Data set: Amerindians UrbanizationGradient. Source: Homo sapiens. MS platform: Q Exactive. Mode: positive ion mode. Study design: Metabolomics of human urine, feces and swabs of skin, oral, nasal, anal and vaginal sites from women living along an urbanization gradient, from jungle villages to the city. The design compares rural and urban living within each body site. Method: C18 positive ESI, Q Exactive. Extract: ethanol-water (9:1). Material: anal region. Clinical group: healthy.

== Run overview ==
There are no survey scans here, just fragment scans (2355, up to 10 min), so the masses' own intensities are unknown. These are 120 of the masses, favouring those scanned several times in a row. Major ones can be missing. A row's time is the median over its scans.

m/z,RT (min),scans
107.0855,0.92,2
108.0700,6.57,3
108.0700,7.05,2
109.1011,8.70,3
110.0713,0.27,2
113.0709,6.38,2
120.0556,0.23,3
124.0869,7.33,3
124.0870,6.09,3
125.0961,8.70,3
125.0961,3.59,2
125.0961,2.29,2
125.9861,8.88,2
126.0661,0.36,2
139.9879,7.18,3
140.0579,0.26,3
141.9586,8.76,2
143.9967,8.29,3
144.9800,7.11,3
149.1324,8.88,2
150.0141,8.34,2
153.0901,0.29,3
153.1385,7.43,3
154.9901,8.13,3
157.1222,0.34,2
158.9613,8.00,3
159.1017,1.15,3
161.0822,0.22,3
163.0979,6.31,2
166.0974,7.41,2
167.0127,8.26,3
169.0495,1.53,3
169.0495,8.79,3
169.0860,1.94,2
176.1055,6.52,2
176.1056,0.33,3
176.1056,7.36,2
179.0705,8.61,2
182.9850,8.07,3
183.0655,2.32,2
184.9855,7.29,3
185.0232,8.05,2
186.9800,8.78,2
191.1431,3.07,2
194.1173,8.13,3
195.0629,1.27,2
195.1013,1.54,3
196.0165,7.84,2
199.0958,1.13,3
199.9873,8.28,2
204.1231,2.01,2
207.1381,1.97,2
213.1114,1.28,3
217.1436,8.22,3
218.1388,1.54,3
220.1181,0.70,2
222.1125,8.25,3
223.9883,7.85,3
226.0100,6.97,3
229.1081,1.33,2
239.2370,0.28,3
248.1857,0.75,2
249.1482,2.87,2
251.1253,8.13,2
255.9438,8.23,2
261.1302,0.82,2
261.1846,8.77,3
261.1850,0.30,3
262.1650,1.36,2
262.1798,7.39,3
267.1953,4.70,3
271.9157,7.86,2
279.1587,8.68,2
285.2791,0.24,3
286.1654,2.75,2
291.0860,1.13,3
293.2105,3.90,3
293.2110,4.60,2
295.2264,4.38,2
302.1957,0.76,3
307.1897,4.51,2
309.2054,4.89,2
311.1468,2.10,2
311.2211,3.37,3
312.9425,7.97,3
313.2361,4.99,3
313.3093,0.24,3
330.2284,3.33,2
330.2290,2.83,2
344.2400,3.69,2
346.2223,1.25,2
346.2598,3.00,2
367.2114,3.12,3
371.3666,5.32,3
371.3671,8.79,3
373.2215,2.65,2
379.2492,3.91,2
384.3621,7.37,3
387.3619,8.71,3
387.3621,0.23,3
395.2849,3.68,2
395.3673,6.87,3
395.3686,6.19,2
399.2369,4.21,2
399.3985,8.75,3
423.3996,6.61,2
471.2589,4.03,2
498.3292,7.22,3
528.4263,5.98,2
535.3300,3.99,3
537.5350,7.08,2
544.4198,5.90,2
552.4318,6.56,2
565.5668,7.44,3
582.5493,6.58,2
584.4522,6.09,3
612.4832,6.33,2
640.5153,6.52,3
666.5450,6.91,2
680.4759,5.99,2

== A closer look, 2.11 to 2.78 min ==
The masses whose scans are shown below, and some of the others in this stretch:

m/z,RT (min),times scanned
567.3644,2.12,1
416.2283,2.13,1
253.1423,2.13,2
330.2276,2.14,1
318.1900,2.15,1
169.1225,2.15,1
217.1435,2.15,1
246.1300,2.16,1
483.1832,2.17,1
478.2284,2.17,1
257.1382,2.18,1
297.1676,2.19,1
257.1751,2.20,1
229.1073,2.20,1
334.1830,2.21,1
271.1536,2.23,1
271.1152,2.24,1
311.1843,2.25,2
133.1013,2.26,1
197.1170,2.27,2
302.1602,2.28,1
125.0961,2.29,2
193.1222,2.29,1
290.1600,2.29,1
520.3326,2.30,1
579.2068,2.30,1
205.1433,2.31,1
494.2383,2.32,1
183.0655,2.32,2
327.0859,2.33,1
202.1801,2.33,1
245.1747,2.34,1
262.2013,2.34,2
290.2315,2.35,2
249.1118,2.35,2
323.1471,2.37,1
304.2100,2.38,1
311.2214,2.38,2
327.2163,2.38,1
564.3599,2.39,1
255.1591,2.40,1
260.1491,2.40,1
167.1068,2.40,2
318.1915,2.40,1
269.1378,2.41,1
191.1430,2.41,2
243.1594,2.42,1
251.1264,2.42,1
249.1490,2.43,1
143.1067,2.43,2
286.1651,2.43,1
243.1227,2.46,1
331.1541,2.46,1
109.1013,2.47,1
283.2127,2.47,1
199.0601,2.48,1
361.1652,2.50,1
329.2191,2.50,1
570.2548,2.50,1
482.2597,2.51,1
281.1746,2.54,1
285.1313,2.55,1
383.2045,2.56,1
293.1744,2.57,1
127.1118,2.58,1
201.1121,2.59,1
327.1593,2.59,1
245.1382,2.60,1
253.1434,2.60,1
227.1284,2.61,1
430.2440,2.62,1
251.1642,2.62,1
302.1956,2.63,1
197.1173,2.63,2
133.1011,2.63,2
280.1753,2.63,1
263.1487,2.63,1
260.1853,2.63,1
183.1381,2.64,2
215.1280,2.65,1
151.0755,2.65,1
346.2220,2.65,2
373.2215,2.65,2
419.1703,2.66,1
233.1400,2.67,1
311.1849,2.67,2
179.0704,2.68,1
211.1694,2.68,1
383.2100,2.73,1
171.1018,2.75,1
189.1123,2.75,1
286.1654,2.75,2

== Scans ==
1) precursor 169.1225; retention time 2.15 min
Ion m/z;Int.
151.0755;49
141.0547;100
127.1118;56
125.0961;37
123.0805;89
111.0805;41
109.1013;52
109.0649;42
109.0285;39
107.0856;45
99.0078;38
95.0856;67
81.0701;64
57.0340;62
Mass differences fit C2H2O to 127.1118, C2H4O2 to 109.1013. Fragment formulas: 127.1118 C8H15O+, 95.0856 C7H11+, 81.0701 C6H9+, 57.0340 C3H5O+. Likely formula C10H16O2 ([M+H]+, ion C10H17O2+). Estimated probability 0.92.

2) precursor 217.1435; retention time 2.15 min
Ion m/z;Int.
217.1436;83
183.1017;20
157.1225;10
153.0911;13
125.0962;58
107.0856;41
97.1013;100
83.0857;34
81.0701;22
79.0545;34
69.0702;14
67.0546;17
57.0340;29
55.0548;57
Mass differences fit C2H4O2 to 157.1225. Fragment formulas: 107.0856 C8H11+, 97.1013 C7H13+, 55.0548 C4H7+. A weak lead: MG 8:0;O, C11H22O5, [M+H-H2O]+. Estimated probability 0.64.

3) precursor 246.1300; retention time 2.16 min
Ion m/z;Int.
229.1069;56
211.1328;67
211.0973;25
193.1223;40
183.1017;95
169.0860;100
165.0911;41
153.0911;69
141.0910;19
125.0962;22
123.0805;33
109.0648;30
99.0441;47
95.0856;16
By mass alone: 95.0856 C7H11+. Formula: undetermined. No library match.

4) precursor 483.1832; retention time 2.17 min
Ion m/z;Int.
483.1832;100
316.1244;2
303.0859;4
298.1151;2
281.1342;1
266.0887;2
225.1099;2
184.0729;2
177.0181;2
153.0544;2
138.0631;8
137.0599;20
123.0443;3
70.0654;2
Likely formula C21H32O11 ([M+Na]+, ion C21H32NaO11+). A better scan would help confirm this. Estimated probability 0.88.

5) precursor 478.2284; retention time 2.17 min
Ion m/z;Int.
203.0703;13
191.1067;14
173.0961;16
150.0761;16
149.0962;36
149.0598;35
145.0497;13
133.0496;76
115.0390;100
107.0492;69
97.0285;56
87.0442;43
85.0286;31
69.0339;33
Appears at about the same time as scan 4, and the two masses fit one molecule, C21H32O11, as [M+Na]+ there and [M+NH4]+ here. Fragments: 149.0598 C9H9O2+, 133.0496 C5H9O4+, 115.0390 C5H7O3+, 107.0492 C7H7O+, 97.0285 C5H5O2+, 87.0442 C4H7O2+. C21H32O11, [M+NH4]+, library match (level 2). SMILES CC(CCc1ccc(O)cc1)OC1OC(COC2OCC(O)(CO)C2O)C(O)C(O)C1O No standard was run, so an isomer is possible. Compound class: Lipids and lipid-like molecules > Fatty Acyls.

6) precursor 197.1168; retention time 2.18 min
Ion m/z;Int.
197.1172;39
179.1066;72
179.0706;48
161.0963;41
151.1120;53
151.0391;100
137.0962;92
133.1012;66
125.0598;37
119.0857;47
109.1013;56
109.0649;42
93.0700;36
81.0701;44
Mass differences fit H2O to 179.1066, 2 H2O to 161.0963, CH2O2 to 151.1120, C2H4O2 to 137.0962. Fragments: 179.1066 C11H15O2+, 151.1120 C10H15O+, 137.0962 C9H13O+, 109.1013 C8H13+. The ion is C11H17O3+. Estimated probability 1.00.

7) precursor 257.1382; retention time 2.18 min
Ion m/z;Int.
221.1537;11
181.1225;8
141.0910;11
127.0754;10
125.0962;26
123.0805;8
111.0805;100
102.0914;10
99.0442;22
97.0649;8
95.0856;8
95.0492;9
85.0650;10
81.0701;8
Mass differences fit C6H10O4 to 111.0805. Ion formula probably C13H21O5+. A better scan would help confirm this. Estimated probability 0.73.
Possible structures for C13H20O5 [M+H]+ (probability): 2-[4-(3-Hydroxypropyl)-2-methoxyphenoxy]-1,3-propanediol, COc1cc(CCCO)ccc1OC(CO)CO, p=16%; none of these, p=84%

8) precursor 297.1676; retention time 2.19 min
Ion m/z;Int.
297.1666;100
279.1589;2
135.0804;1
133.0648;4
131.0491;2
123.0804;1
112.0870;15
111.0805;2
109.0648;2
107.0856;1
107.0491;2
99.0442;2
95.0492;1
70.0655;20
By mass alone: 107.0856 C8H11+, 70.0655 C4H8N+. Possible markers: 70.0655 (proline immonium). Formula: undetermined. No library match.

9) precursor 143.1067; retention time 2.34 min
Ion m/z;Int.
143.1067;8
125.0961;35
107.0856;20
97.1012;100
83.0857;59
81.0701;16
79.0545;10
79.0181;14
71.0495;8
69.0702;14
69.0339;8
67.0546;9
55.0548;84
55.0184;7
Assigned ions: 107.0856 C8H11+, 97.1012 C7H13+, 83.0857 C6H11+, 81.0701 C6H9+, 69.0702 C5H9+, 55.0548 C4H7+. The ion is C8H15O2+. May be an in-source fragment. Estimated probability 1.00.

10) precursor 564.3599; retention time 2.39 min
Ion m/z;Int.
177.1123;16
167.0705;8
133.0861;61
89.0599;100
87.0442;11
Assigned ions: 177.1123 C8H17O4+, 89.0599 C4H9O2+, 87.0442 C4H7O2+. Formula C24H50O13, ion [M+NH4]+. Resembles dodecaethylene glycol (OCCOCCOCCOCCOCCOCCOCCOCCOCCOCCOCCOCCO) but not peak for peak; possibly an isomer. (Organic oxygen compounds > Organooxygen compounds)

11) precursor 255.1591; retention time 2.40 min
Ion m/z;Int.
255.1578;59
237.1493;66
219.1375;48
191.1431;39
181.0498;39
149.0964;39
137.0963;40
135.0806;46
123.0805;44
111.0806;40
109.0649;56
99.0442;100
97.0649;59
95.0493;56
Peaks explained: 237.1493 C14H21O3+, 99.0442 C5H7O2+, 97.0649 C6H9O+. The ion is C14H23O4+. Estimated probability 0.94.

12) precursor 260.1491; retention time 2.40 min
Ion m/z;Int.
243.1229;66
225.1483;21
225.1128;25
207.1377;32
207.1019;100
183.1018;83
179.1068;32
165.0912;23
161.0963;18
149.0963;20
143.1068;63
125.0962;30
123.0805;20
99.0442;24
Likely formula C12H18O5 ([M+NH4]+, ion C12H22NO5+). Estimated probability 0.99.

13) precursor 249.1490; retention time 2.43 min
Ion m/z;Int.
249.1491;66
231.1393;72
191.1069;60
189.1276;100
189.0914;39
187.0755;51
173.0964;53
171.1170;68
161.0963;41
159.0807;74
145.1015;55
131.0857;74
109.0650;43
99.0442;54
Fragment formulas: 189.1276 C13H17O+, 159.0807 C11H11O+. The ion is C15H21O3+. Estimated probability 1.00.

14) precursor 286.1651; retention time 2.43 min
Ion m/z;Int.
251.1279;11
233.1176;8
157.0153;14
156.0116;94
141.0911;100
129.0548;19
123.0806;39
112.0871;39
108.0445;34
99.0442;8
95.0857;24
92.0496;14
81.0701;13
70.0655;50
Fragments: 141.0911 C8H13O2+, 95.0857 C7H11+. The ion is C14H24NO5+. Estimated probability 0.98.

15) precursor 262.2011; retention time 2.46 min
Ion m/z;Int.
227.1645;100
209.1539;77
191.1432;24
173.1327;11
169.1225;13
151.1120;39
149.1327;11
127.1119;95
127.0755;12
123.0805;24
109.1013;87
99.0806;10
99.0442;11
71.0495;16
Fragments: 227.1645 C13H23O3+, 209.1539 C13H21O2+, 191.1432 C13H19O+, 151.1120 C10H15O+, 127.1119 C8H15O+, 109.1013 C8H13+. Likely formula C13H24O4 ([M+NH4]+, ion C13H28NO4+). Estimated probability 0.99.
Possible structures for C13H24O4 [M+NH4]+ (probability): CC(=O)CCC(O)C1(C)CCC(C(C)(C)O)O1, p=11%; none of these, p=89%

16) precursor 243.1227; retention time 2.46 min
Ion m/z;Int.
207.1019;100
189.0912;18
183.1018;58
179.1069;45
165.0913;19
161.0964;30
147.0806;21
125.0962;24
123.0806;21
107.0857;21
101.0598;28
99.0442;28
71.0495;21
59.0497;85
Elutes with scan 12, and together they fit one molecule, C12H18O5, as [M+NH4]+ there and [M+H]+ here. So this ion is probably C12H19O5+.

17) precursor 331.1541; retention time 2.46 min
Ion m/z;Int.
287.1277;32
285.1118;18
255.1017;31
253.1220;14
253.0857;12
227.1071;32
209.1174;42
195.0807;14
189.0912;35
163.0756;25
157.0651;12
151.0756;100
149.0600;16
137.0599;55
Fragments: 209.1174 C12H17O3+, 151.0756 C9H11O2+, 137.0599 C8H9O2+. The ion is C19H23O5+. Estimated probability 1.00.

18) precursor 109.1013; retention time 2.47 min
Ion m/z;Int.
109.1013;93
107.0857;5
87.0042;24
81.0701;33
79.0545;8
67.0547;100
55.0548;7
The ion is C8H13+. Estimated probability 1.00.

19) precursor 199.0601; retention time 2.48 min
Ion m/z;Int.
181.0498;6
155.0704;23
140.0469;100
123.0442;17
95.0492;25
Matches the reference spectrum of Syringic acid. Formula C9H10O5, ion [M+H]+, structure COc1cc(C(=O)O)cc(OC)c1O. Compound class: Benzene and substituted derivatives.

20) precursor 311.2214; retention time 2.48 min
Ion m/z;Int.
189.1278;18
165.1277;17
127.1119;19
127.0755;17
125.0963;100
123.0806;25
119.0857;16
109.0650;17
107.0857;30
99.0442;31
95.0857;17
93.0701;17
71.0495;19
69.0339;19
Assigned ions: 127.1119 C8H15O+, 107.0857 C8H11+, 99.0442 C5H7O2+. The ion is C18H31O4+. Estimated probability 1.00.

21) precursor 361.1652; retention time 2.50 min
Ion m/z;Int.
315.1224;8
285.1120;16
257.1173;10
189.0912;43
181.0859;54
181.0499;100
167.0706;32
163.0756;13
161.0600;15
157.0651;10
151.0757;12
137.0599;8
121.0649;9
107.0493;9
Peaks explained: 189.0912 C12H13O2+, 181.0859 C10H13O3+, 181.0499 C9H9O4+, 167.0706 C9H11O3+. The ion is C20H25O6+. Estimated probability 1.00.

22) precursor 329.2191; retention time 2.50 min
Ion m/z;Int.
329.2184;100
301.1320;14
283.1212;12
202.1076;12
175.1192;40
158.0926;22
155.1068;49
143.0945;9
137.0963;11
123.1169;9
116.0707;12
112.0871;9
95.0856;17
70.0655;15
Assigned product ions: 175.1192 C6H15N4O2+, 158.0926 C6H12N3O2+, 155.1068 C9H15O2+, 95.0856 C7H11+. Likely formula C15H28N4O4 ([M+H]+, ion C15H29N4O4+). Estimated probability 0.93. Class: Carboxylic acids and derivatives.

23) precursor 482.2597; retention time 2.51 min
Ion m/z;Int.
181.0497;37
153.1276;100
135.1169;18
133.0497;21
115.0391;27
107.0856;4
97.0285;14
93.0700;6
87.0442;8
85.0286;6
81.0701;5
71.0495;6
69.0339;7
Fragments: 181.0497 C9H9O4+, 153.1276 C10H17O+. Likely formula C21H36O11 ([M+NH4]+, ion C21H40NO11+). Estimated probability 0.99.
Possible structures for C21H36O11 [M+NH4]+ (probability): C=CC1(C)CCC(C(C)(C)OC2OC(COC3OCC(O)(CO)C3O)C(O)C(O)C2O)O1, p=13%; CC1(C)C2CCC(O)(COC3OC(COC4OCC(O)(CO)C4O)C(O)C(O)C3O)C1C2, p=4%; CC1(C)OC2(C)CCC1CC2OC1OC(COC2OCC(O)(CO)C2O)C(O)C(O)C1O, p=4%; Linalool oxide D 3-[apiosyl-(1->6)-glucoside], C=CC1(C)CCC(OC2OC(COC3OCC(O)(CO)C3O)C(O)C(O)C2O)C(C)(C)O1, p=4%; none of these, p=75%

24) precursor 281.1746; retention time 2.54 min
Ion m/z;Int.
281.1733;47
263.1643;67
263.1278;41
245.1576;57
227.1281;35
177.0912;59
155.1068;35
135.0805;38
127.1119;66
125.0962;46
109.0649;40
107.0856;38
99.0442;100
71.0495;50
Peaks explained: 263.1643 C16H23O3+, 177.0912 C11H13O2+, 127.1119 C8H15O+, 109.0649 C7H9O+, 99.0442 C5H7O2+, 71.0495 C4H7O+. The ion is C16H25O4+. Estimated probability 0.98.

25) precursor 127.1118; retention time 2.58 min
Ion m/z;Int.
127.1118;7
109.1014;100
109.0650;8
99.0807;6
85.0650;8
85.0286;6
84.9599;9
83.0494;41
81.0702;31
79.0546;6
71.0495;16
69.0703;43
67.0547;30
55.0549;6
Peaks explained: 109.1014 C8H13+, 83.0494 C5H7O+, 69.0703 C5H9+. The ion is C8H15O+. Estimated probability 1.00.

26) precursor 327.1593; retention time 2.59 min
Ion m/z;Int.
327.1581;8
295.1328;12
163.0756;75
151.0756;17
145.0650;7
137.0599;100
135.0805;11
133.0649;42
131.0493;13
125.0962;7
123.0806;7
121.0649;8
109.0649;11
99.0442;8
Assigned ions: 163.0756 C10H11O2+, 151.0756 C9H11O2+, 137.0599 C8H9O2+, 133.0649 C9H9O+. The ion is C20H23O4+. Estimated probability 1.00.

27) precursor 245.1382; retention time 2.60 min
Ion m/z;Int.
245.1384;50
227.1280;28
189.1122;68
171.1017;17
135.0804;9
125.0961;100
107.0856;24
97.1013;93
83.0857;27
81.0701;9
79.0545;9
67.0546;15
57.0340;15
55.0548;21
Assigned product ions: 227.1280 C12H19O4+, 189.1122 C9H17O4+, 97.1013 C7H13+, 83.0857 C6H11+. The ion is C12H21O5+. Estimated probability 1.00.

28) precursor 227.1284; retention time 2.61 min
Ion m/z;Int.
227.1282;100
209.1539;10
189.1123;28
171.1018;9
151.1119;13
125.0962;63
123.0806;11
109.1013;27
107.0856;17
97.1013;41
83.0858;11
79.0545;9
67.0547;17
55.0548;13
Fragment formulas: 189.1123 C9H17O4+, 97.1013 C7H13+. The ion is C12H19O4+. Estimated probability 1.00.

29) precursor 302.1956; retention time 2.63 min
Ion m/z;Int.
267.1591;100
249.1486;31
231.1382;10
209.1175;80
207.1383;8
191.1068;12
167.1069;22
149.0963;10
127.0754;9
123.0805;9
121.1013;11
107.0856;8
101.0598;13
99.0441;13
Peaks explained: 267.1591 C15H23O4+, 209.1175 C12H17O3+. Likely formula C15H24O5 ([M+NH4]+, ion C15H28NO5+). Estimated probability 0.99.

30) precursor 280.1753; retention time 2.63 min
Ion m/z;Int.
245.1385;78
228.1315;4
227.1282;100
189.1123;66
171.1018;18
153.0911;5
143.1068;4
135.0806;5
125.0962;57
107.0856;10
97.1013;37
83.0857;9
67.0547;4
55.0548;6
Fragment formulas: 245.1385 C12H21O5+, 227.1282 C12H19O4+, 189.1123 C9H17O4+, 97.1013 C7H13+. Likely formula C12H22O6 ([M+NH4]+, ion C12H26NO6+). Estimated probability 1.00.

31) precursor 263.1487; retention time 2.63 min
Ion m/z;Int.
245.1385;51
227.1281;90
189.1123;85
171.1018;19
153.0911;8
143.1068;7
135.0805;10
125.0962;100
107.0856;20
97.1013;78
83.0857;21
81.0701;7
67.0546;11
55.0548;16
Elutes with scan 30, and the two masses fit one molecule, C12H22O6, as [M+NH4]+ there and [M+H]+ here. Mass differences fit H2O to 245.1385, 2 H2O to 227.1281, C6H12O6 to 83.0857. Assigned product ions: 227.1281 C12H19O4+, 189.1123 C9H17O4+, 97.1013 C7H13+. Probably MG 9:1;O2, C12H22O6, as [M+H]+. Estimated probability 0.78.

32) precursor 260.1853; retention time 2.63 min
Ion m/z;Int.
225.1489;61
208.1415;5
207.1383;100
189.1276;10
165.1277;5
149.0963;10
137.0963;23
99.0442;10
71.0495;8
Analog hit: a known compound | CC(C)(O)C1CC=C(CCO)C(O)C1 | [M+NH4]+ | delta +42.0106 | +C2H2O. So [M+NH4]+ of C13H22O4. The scaffold is a hypothesis.

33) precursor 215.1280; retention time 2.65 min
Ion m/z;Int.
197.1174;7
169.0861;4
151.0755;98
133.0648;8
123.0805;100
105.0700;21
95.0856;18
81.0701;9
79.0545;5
Assigned ions: 151.0755 C9H11O2+, 105.0700 C8H9+, 95.0856 C7H11+. The ion is C11H19O4+. Estimated probability 1.00. Class: Fatty Acyls.

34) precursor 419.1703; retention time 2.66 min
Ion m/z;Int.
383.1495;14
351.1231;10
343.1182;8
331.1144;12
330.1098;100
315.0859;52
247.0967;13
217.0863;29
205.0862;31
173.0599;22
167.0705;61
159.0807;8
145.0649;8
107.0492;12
Assigned product ions: 315.0859 C17H15O6+, 217.0863 C13H13O3+, 205.0862 C12H13O3+, 167.0705 C9H11O3+. Level 3: C22H26O8 | [M+H]+ | syringaresinol or isomer | c1(C2OCC3C(c4cc(OC)c(O)c(OC)c4)OCC23)cc(OC)c(O)c(OC)c1. Class: Furanoid lignans.

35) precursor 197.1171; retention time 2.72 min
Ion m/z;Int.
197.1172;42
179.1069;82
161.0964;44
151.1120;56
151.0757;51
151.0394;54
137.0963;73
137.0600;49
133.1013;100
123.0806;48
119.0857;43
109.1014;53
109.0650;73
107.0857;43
Fragment formulas: 179.1069 C11H15O2+, 109.0650 C7H9O+. The ion is C11H17O3+. Estimated probability 1.00.

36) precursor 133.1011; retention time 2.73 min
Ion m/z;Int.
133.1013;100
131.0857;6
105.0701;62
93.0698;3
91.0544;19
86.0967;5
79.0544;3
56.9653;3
Assigned ions: 105.0701 C8H9+, 93.0698 C7H9+, 91.0544 C7H7+. The ion is C10H13+. Estimated probability 1.00.

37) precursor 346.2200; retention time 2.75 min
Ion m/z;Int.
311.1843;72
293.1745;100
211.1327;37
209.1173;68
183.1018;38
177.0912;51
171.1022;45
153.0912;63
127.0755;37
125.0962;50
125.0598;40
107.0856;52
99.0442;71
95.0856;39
Likely formula C17H28O6 ([M+NH4]+, ion C17H32NO6+). Estimated probability 0.95.

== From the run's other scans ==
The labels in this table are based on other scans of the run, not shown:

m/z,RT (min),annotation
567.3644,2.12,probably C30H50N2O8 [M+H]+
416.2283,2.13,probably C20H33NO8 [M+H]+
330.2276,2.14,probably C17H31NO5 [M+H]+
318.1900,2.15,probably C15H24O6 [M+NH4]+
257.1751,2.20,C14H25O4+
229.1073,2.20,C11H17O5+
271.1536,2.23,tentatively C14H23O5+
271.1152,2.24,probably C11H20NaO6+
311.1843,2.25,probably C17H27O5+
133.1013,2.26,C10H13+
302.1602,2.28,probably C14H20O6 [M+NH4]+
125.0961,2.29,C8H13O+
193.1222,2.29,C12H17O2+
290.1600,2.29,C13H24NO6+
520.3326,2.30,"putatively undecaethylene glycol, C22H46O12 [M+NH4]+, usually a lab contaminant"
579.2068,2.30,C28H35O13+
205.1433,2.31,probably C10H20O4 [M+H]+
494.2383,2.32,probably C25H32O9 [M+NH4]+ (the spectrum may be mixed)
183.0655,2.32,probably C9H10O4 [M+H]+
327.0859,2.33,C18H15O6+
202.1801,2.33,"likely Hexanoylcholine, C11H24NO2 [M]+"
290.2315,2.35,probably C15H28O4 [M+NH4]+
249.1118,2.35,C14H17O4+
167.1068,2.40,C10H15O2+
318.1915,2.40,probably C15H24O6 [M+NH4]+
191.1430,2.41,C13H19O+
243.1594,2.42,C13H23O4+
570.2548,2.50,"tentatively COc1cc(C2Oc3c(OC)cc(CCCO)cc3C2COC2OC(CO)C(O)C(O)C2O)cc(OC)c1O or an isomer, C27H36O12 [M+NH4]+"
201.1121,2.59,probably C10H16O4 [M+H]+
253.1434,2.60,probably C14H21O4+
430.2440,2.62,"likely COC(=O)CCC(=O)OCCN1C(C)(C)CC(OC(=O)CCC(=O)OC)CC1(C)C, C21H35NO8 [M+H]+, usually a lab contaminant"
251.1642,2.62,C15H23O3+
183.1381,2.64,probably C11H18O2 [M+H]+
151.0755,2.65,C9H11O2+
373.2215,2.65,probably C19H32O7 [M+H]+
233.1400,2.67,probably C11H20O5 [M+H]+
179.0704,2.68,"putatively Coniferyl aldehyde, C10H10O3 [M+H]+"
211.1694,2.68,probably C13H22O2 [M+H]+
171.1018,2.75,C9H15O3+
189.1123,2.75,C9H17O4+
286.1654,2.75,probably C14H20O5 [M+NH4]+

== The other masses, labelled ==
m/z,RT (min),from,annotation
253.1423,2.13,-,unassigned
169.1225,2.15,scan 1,probably C10H16O2 [M+H]+
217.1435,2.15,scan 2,"tentatively MG 8:0;O, C11H22O5 [M+H-H2O]+"
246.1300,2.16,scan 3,unassigned
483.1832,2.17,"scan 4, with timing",probably [M+Na]+ of the molecule that gives 478.2284 (C21H32O11)
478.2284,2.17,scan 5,"putatively CC(CCc1ccc(O)cc1)OC1OC(COC2OCC(O)(CO)C2O)C(O)C(O)C1O or an isomer, C21H32O11 [M+NH4]+"
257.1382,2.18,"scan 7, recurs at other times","tentatively C13H21O5+ (perhaps background, or a peak's tail)"
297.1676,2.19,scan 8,unassigned
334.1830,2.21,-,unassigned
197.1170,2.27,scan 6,C11H17O3+
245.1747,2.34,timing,probably [M+H]+ of the molecule that gives 262.2013 (C13H24O4)
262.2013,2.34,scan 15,probably C13H24O4 [M+NH4]+
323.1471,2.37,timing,probably [M+Na]+ of the molecule that gives 318.1915 (C15H24O6)
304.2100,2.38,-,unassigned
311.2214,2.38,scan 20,C18H31O4+
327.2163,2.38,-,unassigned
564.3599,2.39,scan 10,"tentatively dodecaethylene glycol or an isomer, C24H50O13 [M+NH4]+, usually a lab contaminant"
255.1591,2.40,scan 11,C14H23O4+
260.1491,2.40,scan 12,probably C12H18O5 [M+NH4]+
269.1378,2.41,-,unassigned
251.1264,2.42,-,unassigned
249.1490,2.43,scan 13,C15H21O3+
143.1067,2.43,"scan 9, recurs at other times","C8H15O2+ (perhaps background, or a peak's tail)"
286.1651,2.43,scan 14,C14H24NO5+
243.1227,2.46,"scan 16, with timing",probably [M+H]+ of the molecule that gives 260.1491 (C12H18O5)
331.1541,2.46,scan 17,C19H23O5+
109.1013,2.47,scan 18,C8H13+
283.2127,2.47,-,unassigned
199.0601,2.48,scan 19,"putatively Syringic acid, C9H10O5 [M+H]+"
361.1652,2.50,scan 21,C20H25O6+
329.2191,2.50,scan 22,probably C15H28N4O4 [M+H]+
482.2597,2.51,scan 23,probably C21H36O11 [M+NH4]+
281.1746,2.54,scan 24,C16H25O4+
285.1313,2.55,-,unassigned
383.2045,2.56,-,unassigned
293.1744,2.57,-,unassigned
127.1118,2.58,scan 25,C8H15O+
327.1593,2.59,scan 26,C20H23O4+
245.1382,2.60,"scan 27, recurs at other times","C12H21O5+ (perhaps background, or a peak's tail)"
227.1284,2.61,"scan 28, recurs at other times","C12H19O4+ (perhaps background, or a peak's tail)"
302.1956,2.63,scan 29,probably C15H24O5 [M+NH4]+
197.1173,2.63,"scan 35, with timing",probably [M+H-2H2O]+ of the molecule that gives 233.1400 (C11H20O5)
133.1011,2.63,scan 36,C10H13+
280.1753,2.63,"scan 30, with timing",probably [M+NH4]+ of the molecule that gives 263.1487 (likely MG 9:1;O2)
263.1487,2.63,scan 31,"likely MG 9:1;O2, C12H22O6 [M+H]+"
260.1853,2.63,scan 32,probably C13H22O4 [M+NH4]+
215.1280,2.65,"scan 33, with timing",probably [M+H-H2O]+ of the molecule that gives 233.1400 (C11H20O5)
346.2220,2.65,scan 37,probably C17H28O6 [M+NH4]+
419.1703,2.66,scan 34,"tentatively syringaresinol or an isomer, C22H26O8 [M+H]+"
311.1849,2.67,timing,probably [M+H-H2O]+ of the molecule that gives 346.2220 (C17H28O6)
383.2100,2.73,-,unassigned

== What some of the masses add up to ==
- At 2.17 min, 2 masses probably come from one molecule, putatively CC(CCc1ccc(O)cc1)OC1OC(COC2OCC(O)(CO)C2O)C(O)C(O)C1O or an isomer (C21H32O11): 478.2284 [M+NH4]+ and 483.1832 [M+Na]+.
- At 2.34 min, 2 masses probably come from one molecule, C13H24O4: 262.2013 [M+NH4]+ and 245.1747 [M+H]+.
- At 2.40 min, 2 masses probably come from one molecule, C12H18O5: 260.1491 [M+NH4]+ and 243.1227 [M+H]+.
- At 2.40 min, 2 masses probably come from one molecule, C15H24O6: 318.1915 [M+NH4]+ and 323.1471 [M+Na]+.
- At 2.63 min, 2 masses probably come from one molecule, likely MG 9:1;O2 (C12H22O6): 263.1487 [M+H]+ and 280.1753 [M+NH4]+.
- At 2.65 min, 2 masses probably come from one molecule, C17H28O6: 346.2220 [M+NH4]+ and 311.1849 [M+H-H2O]+.
- At 2.67 min, 3 masses probably come from one molecule, C11H20O5: 233.1400 [M+H]+, 215.1280 [M+H-H2O]+ and 197.1173 [M+H-2H2O]+.